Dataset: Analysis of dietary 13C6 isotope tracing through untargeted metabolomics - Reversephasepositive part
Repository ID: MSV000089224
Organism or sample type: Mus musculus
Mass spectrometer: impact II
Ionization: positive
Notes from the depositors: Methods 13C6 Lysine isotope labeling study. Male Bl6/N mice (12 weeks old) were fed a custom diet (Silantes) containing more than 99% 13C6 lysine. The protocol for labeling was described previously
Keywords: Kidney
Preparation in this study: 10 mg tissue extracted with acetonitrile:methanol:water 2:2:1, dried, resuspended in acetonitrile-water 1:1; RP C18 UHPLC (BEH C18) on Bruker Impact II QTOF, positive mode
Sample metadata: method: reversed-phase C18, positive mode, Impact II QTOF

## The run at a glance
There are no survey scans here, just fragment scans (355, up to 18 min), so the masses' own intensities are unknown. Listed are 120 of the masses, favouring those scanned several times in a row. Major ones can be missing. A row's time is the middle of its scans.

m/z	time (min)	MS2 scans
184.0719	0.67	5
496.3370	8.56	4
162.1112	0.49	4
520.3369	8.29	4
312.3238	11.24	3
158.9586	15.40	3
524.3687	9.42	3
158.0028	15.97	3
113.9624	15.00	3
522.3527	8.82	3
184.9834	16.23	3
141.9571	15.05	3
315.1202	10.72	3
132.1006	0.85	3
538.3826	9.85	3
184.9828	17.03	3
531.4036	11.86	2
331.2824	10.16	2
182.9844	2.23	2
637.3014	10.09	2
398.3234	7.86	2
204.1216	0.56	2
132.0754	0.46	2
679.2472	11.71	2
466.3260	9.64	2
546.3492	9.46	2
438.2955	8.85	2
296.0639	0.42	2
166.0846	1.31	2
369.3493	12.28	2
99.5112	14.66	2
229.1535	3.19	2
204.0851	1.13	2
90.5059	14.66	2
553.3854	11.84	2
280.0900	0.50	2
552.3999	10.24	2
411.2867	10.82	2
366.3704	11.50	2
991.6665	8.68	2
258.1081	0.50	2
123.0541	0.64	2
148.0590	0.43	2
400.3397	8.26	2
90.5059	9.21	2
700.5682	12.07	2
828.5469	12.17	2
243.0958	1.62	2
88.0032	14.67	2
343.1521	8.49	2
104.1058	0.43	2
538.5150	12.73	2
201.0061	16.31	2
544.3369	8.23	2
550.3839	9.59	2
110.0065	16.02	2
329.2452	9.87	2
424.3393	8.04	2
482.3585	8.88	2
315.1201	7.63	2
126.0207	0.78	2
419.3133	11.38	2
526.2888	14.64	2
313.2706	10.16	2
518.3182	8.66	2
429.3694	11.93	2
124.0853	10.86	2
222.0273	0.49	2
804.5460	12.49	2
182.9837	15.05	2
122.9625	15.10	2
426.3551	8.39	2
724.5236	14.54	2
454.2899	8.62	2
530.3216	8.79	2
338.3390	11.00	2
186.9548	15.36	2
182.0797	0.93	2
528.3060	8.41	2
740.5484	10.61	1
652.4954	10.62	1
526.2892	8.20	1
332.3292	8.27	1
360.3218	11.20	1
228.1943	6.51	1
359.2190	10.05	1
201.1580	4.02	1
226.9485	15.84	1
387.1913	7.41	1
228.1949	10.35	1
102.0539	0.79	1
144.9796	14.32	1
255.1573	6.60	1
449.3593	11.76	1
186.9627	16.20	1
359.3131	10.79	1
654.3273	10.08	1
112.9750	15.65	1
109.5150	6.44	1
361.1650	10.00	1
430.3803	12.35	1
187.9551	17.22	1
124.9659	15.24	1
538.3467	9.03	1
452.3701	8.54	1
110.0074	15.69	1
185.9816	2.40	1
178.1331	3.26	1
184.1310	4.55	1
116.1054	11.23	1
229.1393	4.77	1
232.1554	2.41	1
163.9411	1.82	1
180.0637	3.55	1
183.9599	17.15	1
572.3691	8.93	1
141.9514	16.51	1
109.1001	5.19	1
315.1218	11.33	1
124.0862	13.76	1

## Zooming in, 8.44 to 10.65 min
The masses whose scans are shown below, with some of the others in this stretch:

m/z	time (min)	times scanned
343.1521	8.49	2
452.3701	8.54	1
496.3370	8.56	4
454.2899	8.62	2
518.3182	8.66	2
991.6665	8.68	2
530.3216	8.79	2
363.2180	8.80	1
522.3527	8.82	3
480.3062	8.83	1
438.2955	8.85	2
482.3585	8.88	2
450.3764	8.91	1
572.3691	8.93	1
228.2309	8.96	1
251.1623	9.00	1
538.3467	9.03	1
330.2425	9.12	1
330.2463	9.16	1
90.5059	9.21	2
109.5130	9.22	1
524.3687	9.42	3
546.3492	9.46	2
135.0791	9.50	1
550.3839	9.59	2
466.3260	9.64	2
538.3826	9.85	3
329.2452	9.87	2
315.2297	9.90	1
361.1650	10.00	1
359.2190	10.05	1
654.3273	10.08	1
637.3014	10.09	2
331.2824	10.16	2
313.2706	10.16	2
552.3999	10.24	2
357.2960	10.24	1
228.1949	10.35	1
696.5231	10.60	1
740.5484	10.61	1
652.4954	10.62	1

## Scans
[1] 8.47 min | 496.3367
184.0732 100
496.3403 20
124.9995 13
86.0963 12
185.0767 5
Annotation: The ion is C24H51NO7P+. Likely class: Glycerophospholipids.
Peak assignments:
  496.3403: C24H51NO7P+ precursor
  184.0732: C5H15NO4P+
  124.9995: C2H6O4P+
  86.0963: C5H12N+

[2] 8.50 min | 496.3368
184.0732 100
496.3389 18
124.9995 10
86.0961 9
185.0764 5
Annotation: The ion is C24H51NO7P+. Likely class: Glycerophospholipids.
Peak assignments:
  496.3389: C24H51NO7P+ precursor
  184.0732: C5H15NO4P+
  124.9995: C2H6O4P+
  86.0961: C5H12N+

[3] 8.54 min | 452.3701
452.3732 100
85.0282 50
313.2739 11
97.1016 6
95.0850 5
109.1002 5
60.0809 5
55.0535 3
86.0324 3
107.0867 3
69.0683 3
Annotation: The ion is C27H50NO4+. Likely class: Fatty Acyls.
Peak assignments:
  452.3732: C27H50NO4+ precursor
  313.2739: C19H37O3+
  109.1002: C8H13+
  97.1016: C7H13+
  95.0850: C7H11+
  85.0282: C4H5O2+
  60.0809: C3H10N+
  55.0535: C4H7+

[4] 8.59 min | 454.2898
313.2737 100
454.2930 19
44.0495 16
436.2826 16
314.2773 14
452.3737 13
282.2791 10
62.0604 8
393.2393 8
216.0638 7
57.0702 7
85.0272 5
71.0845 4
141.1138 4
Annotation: Fragments are those of a lysophosphatidylethanolamine. Mass fits LPE 16:0, C21H44NO7P, as [M+H]+. The spectrum gives chain length, not branching or attachment site.
Peak assignments:
  454.2930: C21H45NO7P+ precursor
  436.2826: C21H43NO6P+ (H2O lost)
  393.2393: C19H38O6P+ (C2H7NO lost)
  313.2737: C19H37O3+
  282.2791: C18H36NO+
  62.0604: C2H8NO+
  57.0702: C4H9+
  44.0495: C2H6N+

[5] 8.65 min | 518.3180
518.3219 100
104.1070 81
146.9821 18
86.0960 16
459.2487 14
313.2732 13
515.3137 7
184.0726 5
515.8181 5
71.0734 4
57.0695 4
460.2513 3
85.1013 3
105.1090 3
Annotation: C24H50NO7P, seen as [M+Na]+: LPC 16:0.
Peak assignments:
  459.2487: C21H41NaO7P+ (C3H9N lost)
  313.2732: C19H37O3+
  146.9821: C2H5NaO4P+
  104.1070: C5H14NO+
  86.0960: C5H12N+
  85.1013: C6H13+
  57.0695: C4H9+

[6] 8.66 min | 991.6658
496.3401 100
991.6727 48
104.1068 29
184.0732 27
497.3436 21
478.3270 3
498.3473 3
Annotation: Comes out with scan 5, and together they fit one molecule, C24H50NO7P, as [M+Na]+ there and [2M+H]+ here. The ion is then C48H101N2O14P2+.
Peak assignments:
  991.6727: C48H101N2O14P2+ precursor
  184.0732: C5H15NO4P+
  104.1068: C5H14NO+

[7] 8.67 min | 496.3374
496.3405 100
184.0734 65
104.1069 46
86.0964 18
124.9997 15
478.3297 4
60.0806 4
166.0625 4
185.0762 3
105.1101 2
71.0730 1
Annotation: lysophosphatidylcholine; LPC 16:0; C24H50NO7P; [M+H]+.
Peak assignments:
  496.3405: C24H51NO7P+ precursor
  478.3297: C24H49NO6P+ (H2O lost)
  184.0734: C5H15NO4P+
  166.0625: C5H13NO3P+
  124.9997: C2H6O4P+
  104.1069: C5H14NO+
  86.0964: C5H12N+
  60.0806: C3H10N+

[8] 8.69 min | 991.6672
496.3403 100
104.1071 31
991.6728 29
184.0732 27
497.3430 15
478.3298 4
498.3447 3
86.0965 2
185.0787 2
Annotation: Elutes with scan 5, and together they fit one molecule, C24H50NO7P, as [M+Na]+ there and [2M+H]+ here. The ion is then C48H101N2O14P2+.
Peak assignments:
  991.6728: C48H101N2O14P2+ precursor
  184.0732: C5H15NO4P+
  104.1071: C5H14NO+

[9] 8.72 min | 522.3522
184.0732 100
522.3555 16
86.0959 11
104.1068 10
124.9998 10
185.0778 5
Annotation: Fragments are those of a lysophosphatidylcholine. Mass fits LPC 18:1, C26H52NO7P, as [M+H]+.
Peak assignments:
  522.3555: C26H53NO7P+ precursor
  184.0732: C5H15NO4P+
  124.9998: C2H6O4P+
  104.1068: C5H14NO+
  86.0959: C5H12N+

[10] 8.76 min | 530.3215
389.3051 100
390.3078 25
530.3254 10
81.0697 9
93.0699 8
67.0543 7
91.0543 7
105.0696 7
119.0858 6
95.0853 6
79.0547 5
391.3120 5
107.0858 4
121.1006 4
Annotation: Lipid: LPE 22:4 (C27H48NO7P, [M+H]+).
Peak assignments:
  530.3254: C27H49NO7P+ precursor
  389.3051: C25H41O3+
  119.0858: C9H11+
  105.0696: C8H9+
  95.0853: C7H11+
  93.0699: C7H9+
  91.0543: C7H7+
  81.0697: C6H9+
  79.0547: C6H7+
  67.0543: C5H7+

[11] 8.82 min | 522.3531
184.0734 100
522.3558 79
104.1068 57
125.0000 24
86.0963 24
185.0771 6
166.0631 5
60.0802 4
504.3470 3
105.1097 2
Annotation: Lipid: LPC 18:1 (C26H52NO7P, [M+H]+).
Peak assignments:
  522.3558: C26H53NO7P+ precursor
  184.0734: C5H15NO4P+
  166.0631: C5H13NO3P+
  125.0000: C2H6O4P+
  104.1068: C5H14NO+
  86.0963: C5H12N+
  60.0802: C3H10N+

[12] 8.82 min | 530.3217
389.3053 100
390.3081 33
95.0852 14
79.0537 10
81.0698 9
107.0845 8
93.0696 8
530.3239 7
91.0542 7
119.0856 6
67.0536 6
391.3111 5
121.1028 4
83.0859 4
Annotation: Fragments are those of a lysophosphatidylethanolamine. Mass fits LPE 22:4, C27H48NO7P, as [M+H]+. The chain is known only by its carbons and double bonds.
Peak assignments:
  530.3239: C27H49NO7P+ precursor
  389.3053: C25H41O3+
  119.0856: C9H11+
  107.0845: C8H11+
  95.0852: C7H11+
  93.0696: C7H9+
  91.0542: C7H7+
  81.0698: C6H9+
  79.0537: C6H7+
  67.0536: C5H7+

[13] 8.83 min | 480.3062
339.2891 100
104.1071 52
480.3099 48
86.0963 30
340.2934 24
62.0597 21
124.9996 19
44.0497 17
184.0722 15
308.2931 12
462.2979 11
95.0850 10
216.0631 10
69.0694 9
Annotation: The ion is C23H47NO7P+. Likely class: Glycerophospholipids.
Peak assignments:
  480.3099: C23H47NO7P+ precursor
  462.2979: C23H45NO6P+ (H2O lost)
  339.2891: C21H39O3+
  308.2931: C20H38NO+
  216.0631: C5H15NO6P+
  184.0722: C5H15NO4P+
  124.9996: C2H6O4P+
  104.1071: C5H14NO+
  95.0850: C7H11+
  86.0963: C5H12N+
  69.0694: C5H9+
  62.0597: C2H8NO+
  44.0497: C2H6N+

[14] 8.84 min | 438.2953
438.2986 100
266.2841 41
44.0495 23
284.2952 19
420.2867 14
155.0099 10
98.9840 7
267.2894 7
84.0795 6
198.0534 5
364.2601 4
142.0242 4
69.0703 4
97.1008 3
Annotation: Tentative: LPE O-16:1 (C21H44NO6P, [M+H]+). Double-bond position and branching are not determined.
Peak assignments:
  438.2986: C21H45NO6P+ precursor
  420.2867: C21H43NO5P+ (H2O lost)
  364.2601: C18H39NO4P+ (C3H6O2 lost)
  284.2952: C18H38NO+
  266.2841: C18H36N+
  155.0099: C3H8O5P+
  98.9840: H4O4P+
  97.1008: C7H13+

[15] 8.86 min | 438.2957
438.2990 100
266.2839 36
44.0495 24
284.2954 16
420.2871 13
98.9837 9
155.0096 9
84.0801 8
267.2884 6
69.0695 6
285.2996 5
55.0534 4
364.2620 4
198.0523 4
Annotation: [M+H]+ of C21H44NO6P. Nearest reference: LPE O-16:1; the fit is partial. The chain is known only by its carbons and double bonds. Compound class: ether lysophosphatidylethanolamine.
Peak assignments:
  438.2990: C21H45NO6P+ precursor
  420.2871: C21H43NO5P+ (H2O lost)
  364.2620: C18H39NO4P+ (C3H6O2 lost)
  284.2954: C18H38NO+
  266.2839: C18H36N+
  198.0523: C5H13NO5P+
  155.0096: C3H8O5P+
  98.9837: H4O4P+
  84.0801: C5H10N+

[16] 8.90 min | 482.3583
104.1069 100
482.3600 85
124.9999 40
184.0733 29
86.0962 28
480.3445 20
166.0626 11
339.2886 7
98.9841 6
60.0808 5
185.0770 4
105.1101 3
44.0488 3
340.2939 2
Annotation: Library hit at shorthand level: LPC O-16:0 | C24H52NO6P | [M+H]+.
Peak assignments:
  482.3600: C24H53NO6P+ precursor
  184.0733: C5H15NO4P+
  166.0626: C5H13NO3P+
  124.9999: C2H6O4P+
  104.1069: C5H14NO+
  98.9841: H4O4P+
  86.0962: C5H12N+

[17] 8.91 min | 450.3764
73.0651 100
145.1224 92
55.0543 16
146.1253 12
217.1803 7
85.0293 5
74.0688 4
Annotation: Likely formula C24H48O6 ([M+NH4]+, ion C24H52NO6+). A better scan would help confirm this.
Peak assignments:
  217.1803: C12H25O3+
  145.1224: C8H17O2+
  85.0293: C4H5O2+
  73.0651: C4H9O+
  55.0543: C4H7+
Ranked candidates for C24H48O6 [M+NH4]+:
  1,6,11,16,21,26-hexaoxacyclotriacontane, C1CCOCCCCOCCCCOCCCCOCCCCOCCCCOC1, p=0.35
  other, p=0.65

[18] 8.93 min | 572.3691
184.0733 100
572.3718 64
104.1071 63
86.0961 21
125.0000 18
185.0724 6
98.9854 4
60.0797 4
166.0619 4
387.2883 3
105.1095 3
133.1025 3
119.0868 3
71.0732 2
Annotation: Fragments are those of a lysophosphatidylcholine. Mass fits LPC 22:4, C30H54NO7P, as [M+H]+. Double-bond position and branching are not determined.
Peak assignments:
  572.3718: C30H55NO7P+ precursor
  184.0733: C5H15NO4P+
  125.0000: C2H6O4P+
  104.1071: C5H14NO+
  86.0961: C5H12N+
  60.0797: C3H10N+

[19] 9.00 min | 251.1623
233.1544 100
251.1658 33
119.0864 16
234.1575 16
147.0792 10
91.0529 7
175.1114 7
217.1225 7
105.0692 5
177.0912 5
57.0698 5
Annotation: Likely formula C15H22O3 ([M+H]+, ion C15H23O3+).
Peak assignments:
  251.1658: C15H23O3+ precursor
  233.1544: C15H21O2+ (H2O lost)
  217.1225: C14H17O2+
  177.0912: C11H13O2+ (C4H10O lost)
  175.1114: C12H15O+ (C3H8O2 lost)
  147.0792: C10H11O+
  119.0864: C9H11+
  105.0692: C8H9+
  57.0698: C4H9+
Ranked candidates for C15H22O3 [M+H]+:
  3,5-ditert-butyl-2-hydroxybenzoic acid, CC(C)(C)c1cc(C(=O)O)c(O)c(C(C)(C)C)c1, p=0.08
  3,5-Di-Tert-Butyl-4-Hydroxybenzoic Acid, CC(C)(C)c1cc(C(=O)O)cc(C(C)(C)C)c1O, p=0.06
  other, p=0.86

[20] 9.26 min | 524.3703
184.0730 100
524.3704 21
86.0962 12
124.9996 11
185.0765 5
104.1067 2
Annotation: LPC 18:0, C26H54NO7P, [M+H]+; lysophosphatidylcholine by its class-specific fragments.
Peak assignments:
  524.3704: C26H55NO7P+ precursor
  184.0730: C5H15NO4P+
  124.9996: C2H6O4P+
  86.0962: C5H12N+

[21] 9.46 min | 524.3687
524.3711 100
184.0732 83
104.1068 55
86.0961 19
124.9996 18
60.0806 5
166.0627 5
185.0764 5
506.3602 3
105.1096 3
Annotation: Lipid: LPC 18:0 (C26H54NO7P, [M+H]+).
Peak assignments:
  524.3711: C26H55NO7P+ precursor
  184.0732: C5H15NO4P+
  166.0627: C5H13NO3P+
  124.9996: C2H6O4P+
  104.1068: C5H14NO+
  86.0961: C5H12N+
  60.0806: C3H10N+

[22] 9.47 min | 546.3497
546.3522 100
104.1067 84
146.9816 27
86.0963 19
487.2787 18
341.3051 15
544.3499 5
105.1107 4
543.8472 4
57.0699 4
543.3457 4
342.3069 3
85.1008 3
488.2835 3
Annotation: This mass peaks at the same time as that of scan 20, and the two masses fit one molecule, C26H54NO7P, as [M+H]+ there and [M+Na]+ here. LPC 18:0, C26H54NO7P, [M+Na]+ (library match). Compound class: lysophosphatidylcholine.
Peak assignments:
  487.2787: C23H45NaO7P+ (C3H9N lost)
  341.3051: C21H41O3+
  146.9816: C2H5NaO4P+
  104.1067: C5H14NO+
  86.0963: C5H12N+
  85.1008: C6H13+
  57.0699: C4H9+

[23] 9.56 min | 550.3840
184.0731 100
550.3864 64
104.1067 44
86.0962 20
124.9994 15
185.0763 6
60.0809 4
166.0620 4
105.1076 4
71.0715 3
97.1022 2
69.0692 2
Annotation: Level 3: LPC 20:1 | C28H56NO7P | [M+H]+.
Peak assignments:
  550.3864: C28H57NO7P+ precursor
  184.0731: C5H15NO4P+
  166.0620: C5H13NO3P+
  124.9994: C2H6O4P+
  104.1067: C5H14NO+
  86.0962: C5H12N+
  60.0809: C3H10N+

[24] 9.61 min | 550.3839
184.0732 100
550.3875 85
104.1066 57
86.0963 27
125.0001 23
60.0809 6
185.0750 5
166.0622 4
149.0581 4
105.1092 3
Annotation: [M+H]+ of LPC 20:1, C28H56NO7P (rule-based lipid annotation).
Peak assignments:
  550.3875: C28H57NO7P+ precursor
  184.0732: C5H15NO4P+
  166.0622: C5H13NO3P+
  125.0001: C2H6O4P+
  104.1066: C5H14NO+
  86.0963: C5H12N+
  60.0809: C3H10N+

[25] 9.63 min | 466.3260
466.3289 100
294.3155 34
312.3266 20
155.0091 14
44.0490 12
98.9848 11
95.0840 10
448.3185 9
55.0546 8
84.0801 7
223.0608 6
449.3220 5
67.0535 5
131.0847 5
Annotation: Likely formula C23H48NO6P ([M+H]+, ion C23H49NO6P+).
Peak assignments:
  466.3289: C23H49NO6P+ precursor
  448.3185: C23H47NO5P+ (H2O lost)
  312.3266: C20H42NO+
  294.3155: C20H40N+
  155.0091: C3H8O5P+
  131.0847: C10H11+
  98.9848: H4O4P+
  84.0801: C5H10N+
  67.0535: C5H7+
  55.0546: C4H7+
  44.0490: C2H6N+

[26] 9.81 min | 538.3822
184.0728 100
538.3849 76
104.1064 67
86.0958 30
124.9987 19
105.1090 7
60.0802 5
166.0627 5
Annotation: lysophosphatidylcholine; LPC 19:0; C27H56NO7P; [M+H]+. The spectrum gives chain length, not branching or attachment site.
Peak assignments:
  538.3849: C27H57NO7P+ precursor
  184.0728: C5H15NO4P+
  166.0627: C5H13NO3P+
  124.9987: C2H6O4P+
  104.1064: C5H14NO+
  86.0958: C5H12N+
  60.0802: C3H10N+

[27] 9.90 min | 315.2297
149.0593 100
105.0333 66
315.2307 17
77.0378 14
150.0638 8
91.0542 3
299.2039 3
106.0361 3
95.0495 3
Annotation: Tentative composition C21H31O2+. This spectrum alone may not be enough to confirm it.
Peak assignments:
  315.2307: C21H31O2+ precursor
  149.0593: C9H9O2+
  105.0333: C7H5O+
  77.0378: C6H5+

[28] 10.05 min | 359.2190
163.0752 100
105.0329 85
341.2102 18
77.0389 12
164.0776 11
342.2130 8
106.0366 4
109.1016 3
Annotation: The ion is C22H31O4+.
Peak assignments:
  341.2102: C22H29O3+ (H2O lost)
  163.0752: C10H11O2+
  105.0329: C7H5O+
  77.0389: C6H5+

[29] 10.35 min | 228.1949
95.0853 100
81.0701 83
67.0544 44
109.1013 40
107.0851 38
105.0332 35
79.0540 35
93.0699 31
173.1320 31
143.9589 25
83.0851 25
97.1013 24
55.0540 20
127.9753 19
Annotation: The ion is C13H26NO2+.
Peak assignments:
  109.1013: C8H13+
  107.0851: C8H11+
  97.1013: C7H13+
  95.0853: C7H11+
  93.0699: C7H9+
  83.0851: C6H11+
  81.0701: C6H9+
  79.0540: C6H7+
  67.0544: C5H7+
  55.0540: C4H7+

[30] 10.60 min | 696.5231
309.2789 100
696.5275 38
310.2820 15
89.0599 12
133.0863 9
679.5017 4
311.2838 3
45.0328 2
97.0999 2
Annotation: Tentatively CCCCCCCCC=CCCCCCCCC(=O)OCCOCCOCCOCCOCCOCCOCCOCCOCCO or a related isomer (C36H70O11, [M+NH4]+). Likely class: Fatty Acyls.
Peak assignments:
  696.5275: C36H74NO11+ precursor
  679.5017: C36H71O11+ (NH3 lost)
  309.2789: C20H37O2+
  133.0863: C6H13O3+
  89.0599: C4H9O2+

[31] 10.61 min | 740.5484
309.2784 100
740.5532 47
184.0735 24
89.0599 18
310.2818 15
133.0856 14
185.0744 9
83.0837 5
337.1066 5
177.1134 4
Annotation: Likely formula C38H74O12 ([M+NH4]+, ion C38H78NO12+). Likely class: Fatty Acyls.
Peak assignments:
  740.5532: C38H78NO12+ precursor
  309.2784: C20H37O2+
  133.0856: C6H13O3+
  89.0599: C4H9O2+
Ranked candidates for C38H74O12 [M+NH4]+:
  CCCCCCCCC=CCCCCCCCC(=O)OCCOCCOCCOCCOCCOCCOCCOCCOCCOCCO (in silico), p=0.22
  other, p=0.78

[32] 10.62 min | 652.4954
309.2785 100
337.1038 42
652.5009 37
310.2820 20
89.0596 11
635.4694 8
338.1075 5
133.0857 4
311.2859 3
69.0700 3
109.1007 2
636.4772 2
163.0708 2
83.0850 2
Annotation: Tentatively CCCCCCCCC=CCCCCCCCC(=O)OCCOCCOCCOCCOCCOCCOCCOCCO or a related isomer (C34H66O10, [M+NH4]+). Likely class: Fatty Acyls.
Peak assignments:
  652.5009: C34H70NO10+ precursor
  635.4694: C34H67O10+ (NH3 lost)
  309.2785: C20H37O2+

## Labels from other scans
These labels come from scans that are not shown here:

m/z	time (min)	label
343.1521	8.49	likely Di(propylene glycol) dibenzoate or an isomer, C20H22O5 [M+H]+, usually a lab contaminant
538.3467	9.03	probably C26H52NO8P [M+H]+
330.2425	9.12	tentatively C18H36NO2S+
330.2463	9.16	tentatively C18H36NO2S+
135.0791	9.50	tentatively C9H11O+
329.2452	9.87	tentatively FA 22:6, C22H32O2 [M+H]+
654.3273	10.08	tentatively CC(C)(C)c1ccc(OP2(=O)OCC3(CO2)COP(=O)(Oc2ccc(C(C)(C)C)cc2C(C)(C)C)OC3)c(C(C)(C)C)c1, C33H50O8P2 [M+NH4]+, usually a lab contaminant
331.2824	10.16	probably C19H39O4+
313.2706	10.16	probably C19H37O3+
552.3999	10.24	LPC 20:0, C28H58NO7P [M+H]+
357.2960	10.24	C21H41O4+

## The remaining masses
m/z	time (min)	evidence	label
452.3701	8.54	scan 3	C27H50NO4+
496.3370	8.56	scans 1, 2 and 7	LPC 16:0, C24H50NO7P [M+H]+
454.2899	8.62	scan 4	LPE 16:0, C21H44NO7P [M+H]+
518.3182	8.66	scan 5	putatively LPC 16:0, C24H50NO7P [M+Na]+
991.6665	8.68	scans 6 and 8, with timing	probably [2M+H]+ of the molecule that gives 518.3182 (putatively LPC 16:0)
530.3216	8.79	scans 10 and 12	LPE 22:4, C27H48NO7P [M+H]+
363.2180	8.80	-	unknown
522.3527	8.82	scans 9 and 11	LPC 18:1, C26H52NO7P [M+H]+
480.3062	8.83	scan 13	C23H47NO7P+
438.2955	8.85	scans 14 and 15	tentatively LPE O-16:1 or an isomer, C21H44NO6P [M+H]+
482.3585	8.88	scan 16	putatively LPC O-16:0, C24H52NO6P [M+H]+
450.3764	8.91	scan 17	probably C24H48O6 [M+NH4]+
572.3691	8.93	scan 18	LPC 22:4, C30H54NO7P [M+H]+
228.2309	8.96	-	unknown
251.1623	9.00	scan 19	probably C15H22O3 [M+H]+
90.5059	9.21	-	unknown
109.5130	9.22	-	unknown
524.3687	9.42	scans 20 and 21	LPC 18:0, C26H54NO7P [M+H]+
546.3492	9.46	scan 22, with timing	probably [M+Na]+ of the molecule that gives 524.3687 (LPC 18:0)
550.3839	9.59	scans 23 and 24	LPC 20:1, C28H56NO7P [M+H]+
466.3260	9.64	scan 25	probably C23H48NO6P [M+H]+
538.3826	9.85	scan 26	LPC 19:0, C27H56NO7P [M+H]+
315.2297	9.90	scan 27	tentatively C21H31O2+
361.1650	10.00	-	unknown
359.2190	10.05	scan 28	C22H31O4+
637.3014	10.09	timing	probably [M+H]+ of the molecule that gives 654.3273 (C33H50O8P2), usually a lab contaminant
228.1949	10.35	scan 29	C13H26NO2+
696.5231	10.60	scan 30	tentatively CCCCCCCCC=CCCCCCCCC(=O)OCCOCCOCCOCCOCCOCCOCCOCCOCCO or an isomer, C36H70O11 [M+NH4]+, usually a lab contaminant
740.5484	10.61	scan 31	probably C38H74O12 [M+NH4]+
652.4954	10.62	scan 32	tentatively CCCCCCCCC=CCCCCCCCC(=O)OCCOCCOCCOCCOCCOCCOCCOCCO or an isomer, C34H66O10 [M+NH4]+, usually a lab contaminant

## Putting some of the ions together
- At 8.66 min, 2 masses probably come from one molecule, putatively LPC 16:0 (C24H50NO7P): 518.3182 [M+Na]+ and 991.6665 [2M+H]+.
- At 9.42 min, 2 masses probably come from one molecule, LPC 18:0 (C26H54NO7P): 524.3687 [M+H]+ and 546.3492 [M+Na]+.
- At 10.08 min, 2 masses probably come from one molecule, tentatively CC(C)(C)c1ccc(OP2(=O)OCC3(CO2)COP(=O)(Oc2ccc(C(C)(C)C)cc2C(C)(C)C)OC3)c(C(C)(C)C)c1 (C33H50O8P2), usually a lab contaminant: 654.3273 [M+NH4]+ and 637.3014 [M+H]+.